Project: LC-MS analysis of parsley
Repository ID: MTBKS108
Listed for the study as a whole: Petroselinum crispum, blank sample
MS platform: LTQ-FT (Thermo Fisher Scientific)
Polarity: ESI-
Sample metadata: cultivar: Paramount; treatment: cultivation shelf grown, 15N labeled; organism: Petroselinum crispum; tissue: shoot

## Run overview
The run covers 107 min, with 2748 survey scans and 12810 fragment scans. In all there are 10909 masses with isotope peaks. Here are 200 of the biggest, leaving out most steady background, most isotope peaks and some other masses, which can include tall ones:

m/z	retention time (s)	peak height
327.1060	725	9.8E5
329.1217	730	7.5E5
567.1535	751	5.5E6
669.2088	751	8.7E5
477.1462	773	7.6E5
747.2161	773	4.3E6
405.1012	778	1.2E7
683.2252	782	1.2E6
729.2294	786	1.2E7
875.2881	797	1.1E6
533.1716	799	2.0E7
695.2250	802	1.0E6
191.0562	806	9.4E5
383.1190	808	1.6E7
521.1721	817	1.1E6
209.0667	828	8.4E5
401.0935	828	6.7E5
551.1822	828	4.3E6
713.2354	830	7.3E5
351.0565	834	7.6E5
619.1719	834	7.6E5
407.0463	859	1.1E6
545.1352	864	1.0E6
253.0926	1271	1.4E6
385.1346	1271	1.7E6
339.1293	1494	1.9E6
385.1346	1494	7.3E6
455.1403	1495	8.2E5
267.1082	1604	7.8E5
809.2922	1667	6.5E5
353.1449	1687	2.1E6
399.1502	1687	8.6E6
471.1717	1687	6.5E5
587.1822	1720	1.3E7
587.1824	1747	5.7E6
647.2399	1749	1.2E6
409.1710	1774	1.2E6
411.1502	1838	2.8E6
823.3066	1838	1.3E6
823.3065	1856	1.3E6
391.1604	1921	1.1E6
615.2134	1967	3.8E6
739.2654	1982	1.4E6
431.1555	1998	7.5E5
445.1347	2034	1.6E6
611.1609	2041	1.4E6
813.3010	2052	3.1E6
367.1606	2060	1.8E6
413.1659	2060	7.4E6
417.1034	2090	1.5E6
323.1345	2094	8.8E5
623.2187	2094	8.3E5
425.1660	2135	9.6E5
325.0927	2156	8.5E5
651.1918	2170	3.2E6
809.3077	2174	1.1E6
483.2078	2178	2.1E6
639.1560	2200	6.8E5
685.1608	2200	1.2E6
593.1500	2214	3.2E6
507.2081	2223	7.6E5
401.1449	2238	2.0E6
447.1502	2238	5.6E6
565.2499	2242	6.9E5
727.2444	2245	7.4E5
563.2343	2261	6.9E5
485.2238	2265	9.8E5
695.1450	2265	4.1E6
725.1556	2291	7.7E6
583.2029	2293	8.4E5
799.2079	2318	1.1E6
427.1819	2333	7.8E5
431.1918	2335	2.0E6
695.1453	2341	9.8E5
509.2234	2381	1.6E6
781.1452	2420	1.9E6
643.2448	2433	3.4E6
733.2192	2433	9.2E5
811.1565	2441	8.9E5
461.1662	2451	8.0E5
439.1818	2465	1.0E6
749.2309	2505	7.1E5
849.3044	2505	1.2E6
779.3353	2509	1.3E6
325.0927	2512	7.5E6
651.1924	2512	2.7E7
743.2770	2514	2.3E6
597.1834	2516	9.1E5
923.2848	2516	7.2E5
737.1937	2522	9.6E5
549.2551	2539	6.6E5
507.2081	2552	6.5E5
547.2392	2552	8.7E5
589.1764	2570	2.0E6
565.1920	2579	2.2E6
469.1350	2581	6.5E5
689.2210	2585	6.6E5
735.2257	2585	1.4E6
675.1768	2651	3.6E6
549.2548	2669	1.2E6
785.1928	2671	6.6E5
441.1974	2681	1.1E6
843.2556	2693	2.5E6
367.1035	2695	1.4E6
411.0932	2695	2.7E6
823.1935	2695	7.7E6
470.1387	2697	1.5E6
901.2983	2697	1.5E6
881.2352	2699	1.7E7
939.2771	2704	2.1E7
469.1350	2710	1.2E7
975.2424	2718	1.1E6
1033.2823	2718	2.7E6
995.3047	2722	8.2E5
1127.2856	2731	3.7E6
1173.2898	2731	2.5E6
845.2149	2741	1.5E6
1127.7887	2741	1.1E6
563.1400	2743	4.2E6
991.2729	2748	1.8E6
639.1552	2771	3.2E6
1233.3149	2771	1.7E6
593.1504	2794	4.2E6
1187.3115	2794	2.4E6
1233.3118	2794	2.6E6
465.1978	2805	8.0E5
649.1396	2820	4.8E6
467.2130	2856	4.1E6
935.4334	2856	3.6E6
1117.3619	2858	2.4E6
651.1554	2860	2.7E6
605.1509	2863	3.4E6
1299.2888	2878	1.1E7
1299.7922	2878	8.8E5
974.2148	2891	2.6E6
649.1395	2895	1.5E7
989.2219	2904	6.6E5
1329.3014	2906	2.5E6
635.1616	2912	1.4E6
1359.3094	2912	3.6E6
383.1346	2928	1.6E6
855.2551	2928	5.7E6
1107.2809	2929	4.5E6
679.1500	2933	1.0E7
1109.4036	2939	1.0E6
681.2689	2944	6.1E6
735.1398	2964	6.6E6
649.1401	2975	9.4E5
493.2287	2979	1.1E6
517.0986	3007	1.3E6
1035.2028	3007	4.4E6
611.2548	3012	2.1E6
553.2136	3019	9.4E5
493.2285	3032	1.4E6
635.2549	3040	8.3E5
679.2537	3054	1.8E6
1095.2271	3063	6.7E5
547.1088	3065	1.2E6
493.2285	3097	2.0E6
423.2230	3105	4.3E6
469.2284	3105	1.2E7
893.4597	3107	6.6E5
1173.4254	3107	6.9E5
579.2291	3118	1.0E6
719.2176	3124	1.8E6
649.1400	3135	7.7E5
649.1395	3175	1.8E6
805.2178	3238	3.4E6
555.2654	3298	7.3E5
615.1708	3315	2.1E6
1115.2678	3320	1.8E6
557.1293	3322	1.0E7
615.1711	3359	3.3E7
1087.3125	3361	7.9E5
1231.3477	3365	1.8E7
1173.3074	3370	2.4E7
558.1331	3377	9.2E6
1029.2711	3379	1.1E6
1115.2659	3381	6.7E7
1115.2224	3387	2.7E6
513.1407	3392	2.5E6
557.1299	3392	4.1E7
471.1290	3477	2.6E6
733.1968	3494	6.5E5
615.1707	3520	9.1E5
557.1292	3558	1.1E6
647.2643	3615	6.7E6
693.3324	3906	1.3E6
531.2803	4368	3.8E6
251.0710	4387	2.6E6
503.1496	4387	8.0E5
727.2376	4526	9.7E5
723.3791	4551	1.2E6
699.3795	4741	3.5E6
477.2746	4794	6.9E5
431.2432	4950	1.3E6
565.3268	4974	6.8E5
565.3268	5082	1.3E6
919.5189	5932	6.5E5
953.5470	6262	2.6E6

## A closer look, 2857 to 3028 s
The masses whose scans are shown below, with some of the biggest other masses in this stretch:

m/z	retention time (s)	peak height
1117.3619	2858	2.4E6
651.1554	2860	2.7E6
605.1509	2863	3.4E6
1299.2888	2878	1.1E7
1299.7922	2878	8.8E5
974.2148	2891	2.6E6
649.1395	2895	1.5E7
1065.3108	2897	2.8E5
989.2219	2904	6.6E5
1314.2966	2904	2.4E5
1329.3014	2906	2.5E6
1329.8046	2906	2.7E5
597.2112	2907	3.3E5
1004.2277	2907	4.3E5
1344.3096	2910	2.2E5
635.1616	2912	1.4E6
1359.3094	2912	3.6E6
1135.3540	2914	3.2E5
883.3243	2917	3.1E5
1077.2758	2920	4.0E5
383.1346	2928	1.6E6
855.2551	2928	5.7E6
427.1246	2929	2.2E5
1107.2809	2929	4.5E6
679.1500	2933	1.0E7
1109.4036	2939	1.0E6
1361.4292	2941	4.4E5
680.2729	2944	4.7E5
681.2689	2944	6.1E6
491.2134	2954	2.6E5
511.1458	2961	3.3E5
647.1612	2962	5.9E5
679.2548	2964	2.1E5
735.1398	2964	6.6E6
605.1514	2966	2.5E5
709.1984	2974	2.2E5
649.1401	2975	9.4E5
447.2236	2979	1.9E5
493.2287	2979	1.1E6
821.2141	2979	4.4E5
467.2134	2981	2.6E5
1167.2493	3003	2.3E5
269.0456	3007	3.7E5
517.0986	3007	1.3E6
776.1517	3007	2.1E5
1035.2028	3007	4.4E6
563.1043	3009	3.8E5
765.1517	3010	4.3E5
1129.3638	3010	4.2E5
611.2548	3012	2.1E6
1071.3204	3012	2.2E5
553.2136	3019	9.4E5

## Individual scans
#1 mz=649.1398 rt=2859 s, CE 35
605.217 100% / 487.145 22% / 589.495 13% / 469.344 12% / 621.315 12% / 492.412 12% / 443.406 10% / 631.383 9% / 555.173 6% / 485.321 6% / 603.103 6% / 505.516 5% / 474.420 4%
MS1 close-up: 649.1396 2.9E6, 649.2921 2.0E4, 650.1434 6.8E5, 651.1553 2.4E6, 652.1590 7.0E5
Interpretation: Tentative composition C29H29O17-. Another ion of the same compound would help confirm this. Some main peaks are unassigned, so the spectrum may be mixed.

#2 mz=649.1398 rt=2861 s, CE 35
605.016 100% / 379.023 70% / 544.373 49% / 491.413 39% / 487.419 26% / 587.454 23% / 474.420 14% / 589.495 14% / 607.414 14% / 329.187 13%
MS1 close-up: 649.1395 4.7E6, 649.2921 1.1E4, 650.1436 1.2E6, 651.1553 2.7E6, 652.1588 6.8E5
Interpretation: Tentative composition C29H29O17-. Another ion of the same compound would help confirm this. Some main peaks are unassigned, so the spectrum may be mixed.

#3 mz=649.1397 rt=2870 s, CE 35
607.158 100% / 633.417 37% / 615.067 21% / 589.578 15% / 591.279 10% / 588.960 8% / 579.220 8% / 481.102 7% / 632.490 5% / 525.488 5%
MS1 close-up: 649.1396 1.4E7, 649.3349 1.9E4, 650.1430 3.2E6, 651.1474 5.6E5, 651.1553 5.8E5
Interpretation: Tentative composition C29H29O17-. Another ion of the same compound would help confirm this. Some main peaks are unassigned, so the spectrum may be mixed.

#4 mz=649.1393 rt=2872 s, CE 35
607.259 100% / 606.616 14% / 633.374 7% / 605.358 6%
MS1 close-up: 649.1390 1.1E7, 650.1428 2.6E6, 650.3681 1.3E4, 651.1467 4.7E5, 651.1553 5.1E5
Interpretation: Tentative composition C29H29O17-. Another ion of the same compound would help confirm this. Some main peaks are unassigned, so the spectrum may be mixed.

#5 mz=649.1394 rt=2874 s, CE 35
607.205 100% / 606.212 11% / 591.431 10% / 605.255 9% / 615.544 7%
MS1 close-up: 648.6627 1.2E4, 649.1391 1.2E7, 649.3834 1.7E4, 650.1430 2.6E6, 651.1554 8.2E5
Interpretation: Tentative composition C29H29O17-. Another ion of the same compound would help confirm this. Some main peaks are unassigned, so the spectrum may be mixed.

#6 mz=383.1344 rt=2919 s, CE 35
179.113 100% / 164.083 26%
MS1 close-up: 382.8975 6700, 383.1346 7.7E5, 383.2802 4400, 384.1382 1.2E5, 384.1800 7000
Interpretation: Tentative composition C18H23O9-. Some main peaks are unassigned, so the spectrum may be mixed.

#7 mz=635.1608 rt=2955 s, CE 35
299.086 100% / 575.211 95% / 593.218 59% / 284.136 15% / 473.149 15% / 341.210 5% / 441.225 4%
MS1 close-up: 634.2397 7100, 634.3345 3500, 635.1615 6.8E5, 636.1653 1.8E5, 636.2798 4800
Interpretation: Tentative composition C29H31O16-. This scan alone may not settle the call. Some main peaks are unassigned, so the spectrum may be mixed.

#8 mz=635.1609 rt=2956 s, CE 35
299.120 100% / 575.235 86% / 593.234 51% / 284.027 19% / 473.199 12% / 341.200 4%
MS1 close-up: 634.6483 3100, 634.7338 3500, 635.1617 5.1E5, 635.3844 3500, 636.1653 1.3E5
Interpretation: Tentative composition C29H31O16-. This scan alone may not settle the call. Some main peaks are unassigned, so the spectrum may be mixed.

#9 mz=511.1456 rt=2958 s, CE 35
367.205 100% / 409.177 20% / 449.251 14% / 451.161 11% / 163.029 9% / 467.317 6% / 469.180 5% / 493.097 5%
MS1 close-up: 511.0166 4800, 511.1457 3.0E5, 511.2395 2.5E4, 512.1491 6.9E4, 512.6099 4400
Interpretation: Tentative composition C23H27O13-. Some main peaks are unassigned, so the spectrum may be mixed.

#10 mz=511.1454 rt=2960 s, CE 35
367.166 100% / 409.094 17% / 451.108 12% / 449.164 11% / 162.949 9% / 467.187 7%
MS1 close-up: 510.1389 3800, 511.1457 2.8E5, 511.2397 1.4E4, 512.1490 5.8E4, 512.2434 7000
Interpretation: Tentative composition C23H27O13-. This scan alone may not settle the call. Some main peaks are unassigned, so the spectrum may be mixed.

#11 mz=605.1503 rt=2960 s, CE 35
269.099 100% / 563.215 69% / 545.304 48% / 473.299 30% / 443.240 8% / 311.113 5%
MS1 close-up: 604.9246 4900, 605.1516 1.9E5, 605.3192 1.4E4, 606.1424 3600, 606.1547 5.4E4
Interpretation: Tentative composition C28H29O15-. This scan alone may not settle the call. Some main peaks are unassigned, so the spectrum may be mixed.

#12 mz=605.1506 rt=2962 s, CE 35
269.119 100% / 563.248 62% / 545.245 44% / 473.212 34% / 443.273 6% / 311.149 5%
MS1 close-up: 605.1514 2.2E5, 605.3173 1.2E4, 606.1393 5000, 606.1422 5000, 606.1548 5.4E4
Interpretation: Tentative composition C28H29O15-. This scan alone may not settle the call. Some main peaks are unassigned, so the spectrum may be mixed.

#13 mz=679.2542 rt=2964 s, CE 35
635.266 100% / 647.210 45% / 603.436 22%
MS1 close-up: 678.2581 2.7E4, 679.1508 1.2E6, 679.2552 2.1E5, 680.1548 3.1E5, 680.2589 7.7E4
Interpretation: Tentative composition C40H39O10-. The spectrum may be mixed.
Peaks: m/z 635.266 C39H39O8- (loss of CO2)

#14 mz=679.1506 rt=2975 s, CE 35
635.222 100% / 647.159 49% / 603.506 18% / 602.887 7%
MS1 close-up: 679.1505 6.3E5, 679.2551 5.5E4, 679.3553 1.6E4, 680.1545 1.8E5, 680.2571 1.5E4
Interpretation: Tentative composition C30H31O18-. This scan alone may not settle the call. Some main peaks are unassigned, so the spectrum may be mixed.

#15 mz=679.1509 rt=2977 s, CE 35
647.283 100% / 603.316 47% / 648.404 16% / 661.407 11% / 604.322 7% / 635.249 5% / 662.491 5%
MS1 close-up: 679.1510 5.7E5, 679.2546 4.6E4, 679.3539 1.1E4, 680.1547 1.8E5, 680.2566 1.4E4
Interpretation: Tentative composition C30H31O18-. This scan alone may not settle the call. Some main peaks are unassigned, so the spectrum may be mixed.

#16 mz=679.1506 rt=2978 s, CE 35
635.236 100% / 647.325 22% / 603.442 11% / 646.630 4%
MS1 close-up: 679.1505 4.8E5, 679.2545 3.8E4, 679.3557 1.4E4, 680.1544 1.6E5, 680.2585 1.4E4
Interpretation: Tentative composition C30H31O18-. This scan alone may not settle the call. Some main peaks are unassigned, so the spectrum may be mixed.

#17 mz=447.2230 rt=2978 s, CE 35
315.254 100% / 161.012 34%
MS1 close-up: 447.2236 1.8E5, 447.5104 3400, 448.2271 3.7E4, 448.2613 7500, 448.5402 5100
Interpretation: Tentative composition C21H35O10-.
Peaks: m/z 315.254 C18H35O4- (loss of C3O6)

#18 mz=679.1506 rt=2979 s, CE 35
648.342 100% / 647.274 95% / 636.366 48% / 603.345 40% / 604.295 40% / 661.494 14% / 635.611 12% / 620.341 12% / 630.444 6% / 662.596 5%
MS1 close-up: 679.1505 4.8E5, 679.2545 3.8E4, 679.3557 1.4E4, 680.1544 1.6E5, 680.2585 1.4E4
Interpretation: Tentative composition C30H31O18-. This scan alone may not settle the call. Some main peaks are unassigned, so the spectrum may be mixed.

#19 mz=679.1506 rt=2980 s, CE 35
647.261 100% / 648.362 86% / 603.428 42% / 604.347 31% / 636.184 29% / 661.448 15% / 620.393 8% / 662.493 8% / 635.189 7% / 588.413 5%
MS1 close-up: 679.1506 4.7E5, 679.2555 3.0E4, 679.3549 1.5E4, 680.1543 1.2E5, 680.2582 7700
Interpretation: Tentative composition C30H31O18-. This scan alone may not settle the call. Some main peaks are unassigned, so the spectrum may be mixed.

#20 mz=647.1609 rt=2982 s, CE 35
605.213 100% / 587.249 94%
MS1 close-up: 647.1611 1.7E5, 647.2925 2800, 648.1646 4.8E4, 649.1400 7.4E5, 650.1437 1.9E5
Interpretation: Composition C30H31O16-; not identified further. This scan alone may not settle the call. Some main peaks are unassigned, so the spectrum may be mixed.

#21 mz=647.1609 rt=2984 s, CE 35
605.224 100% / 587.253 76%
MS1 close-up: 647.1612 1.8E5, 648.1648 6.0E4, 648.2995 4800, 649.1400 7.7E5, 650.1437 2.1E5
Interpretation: Composition C30H31O16-; not identified further. This scan alone may not settle the call. Some main peaks are unassigned, so the spectrum may be mixed.

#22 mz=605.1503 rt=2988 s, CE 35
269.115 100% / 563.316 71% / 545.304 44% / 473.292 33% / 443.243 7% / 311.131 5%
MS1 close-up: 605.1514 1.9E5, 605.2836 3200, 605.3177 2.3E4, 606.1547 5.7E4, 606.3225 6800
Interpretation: Tentative composition C28H29O15-. This scan alone may not settle the call. Some main peaks are unassigned, so the spectrum may be mixed.

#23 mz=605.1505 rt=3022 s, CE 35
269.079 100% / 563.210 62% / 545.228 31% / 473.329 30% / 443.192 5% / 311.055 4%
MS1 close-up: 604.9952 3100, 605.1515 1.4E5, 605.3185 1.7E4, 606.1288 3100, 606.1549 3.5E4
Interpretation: Tentative composition C28H29O15-. This scan alone may not settle the call. Some main peaks are unassigned, so the spectrum may be mixed.

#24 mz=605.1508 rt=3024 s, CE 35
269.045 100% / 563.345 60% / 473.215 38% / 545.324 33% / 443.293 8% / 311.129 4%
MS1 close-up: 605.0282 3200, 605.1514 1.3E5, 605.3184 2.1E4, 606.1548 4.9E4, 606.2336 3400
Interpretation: Tentative composition C28H29O15-. Some main peaks are unassigned, so the spectrum may be mixed.

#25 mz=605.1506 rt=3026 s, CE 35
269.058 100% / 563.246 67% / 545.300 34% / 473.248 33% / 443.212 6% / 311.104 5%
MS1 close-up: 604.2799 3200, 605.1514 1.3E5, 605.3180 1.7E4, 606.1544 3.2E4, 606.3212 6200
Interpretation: Tentative composition C28H29O15-. This scan alone may not settle the call. Some main peaks are unassigned, so the spectrum may be mixed.

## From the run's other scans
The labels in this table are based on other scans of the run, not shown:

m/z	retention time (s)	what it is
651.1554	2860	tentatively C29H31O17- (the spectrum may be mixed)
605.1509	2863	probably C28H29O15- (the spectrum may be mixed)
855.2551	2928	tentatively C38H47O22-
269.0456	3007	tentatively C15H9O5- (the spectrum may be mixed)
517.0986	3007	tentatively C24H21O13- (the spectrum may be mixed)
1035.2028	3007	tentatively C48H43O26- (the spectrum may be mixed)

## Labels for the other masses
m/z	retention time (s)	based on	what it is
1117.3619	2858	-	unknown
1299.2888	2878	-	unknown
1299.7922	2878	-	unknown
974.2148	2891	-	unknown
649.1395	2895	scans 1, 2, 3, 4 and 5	tentatively C29H29O17- (the spectrum may be mixed)
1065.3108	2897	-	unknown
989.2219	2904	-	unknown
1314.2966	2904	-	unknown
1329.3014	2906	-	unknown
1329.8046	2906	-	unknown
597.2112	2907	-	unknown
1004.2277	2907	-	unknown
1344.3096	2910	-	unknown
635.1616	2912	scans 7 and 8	tentatively C29H31O16- (the spectrum may be mixed)
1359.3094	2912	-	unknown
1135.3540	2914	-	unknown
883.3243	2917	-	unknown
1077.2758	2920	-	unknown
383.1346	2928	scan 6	tentatively C18H23O9- (the spectrum may be mixed)
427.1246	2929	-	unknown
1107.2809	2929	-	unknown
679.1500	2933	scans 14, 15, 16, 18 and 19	tentatively C30H31O18- (the spectrum may be mixed)
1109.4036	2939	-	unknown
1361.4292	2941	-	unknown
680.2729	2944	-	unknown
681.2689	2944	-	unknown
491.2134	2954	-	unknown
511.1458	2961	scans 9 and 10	tentatively C23H27O13- (the spectrum may be mixed)
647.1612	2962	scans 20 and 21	probably C30H31O16- (the spectrum may be mixed)
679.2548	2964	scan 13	tentatively C40H39O10- (the spectrum may be mixed)
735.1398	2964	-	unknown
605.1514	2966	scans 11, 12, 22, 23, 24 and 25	tentatively C28H29O15- (the spectrum may be mixed)
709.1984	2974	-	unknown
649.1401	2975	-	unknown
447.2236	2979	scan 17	tentatively C21H35O10-
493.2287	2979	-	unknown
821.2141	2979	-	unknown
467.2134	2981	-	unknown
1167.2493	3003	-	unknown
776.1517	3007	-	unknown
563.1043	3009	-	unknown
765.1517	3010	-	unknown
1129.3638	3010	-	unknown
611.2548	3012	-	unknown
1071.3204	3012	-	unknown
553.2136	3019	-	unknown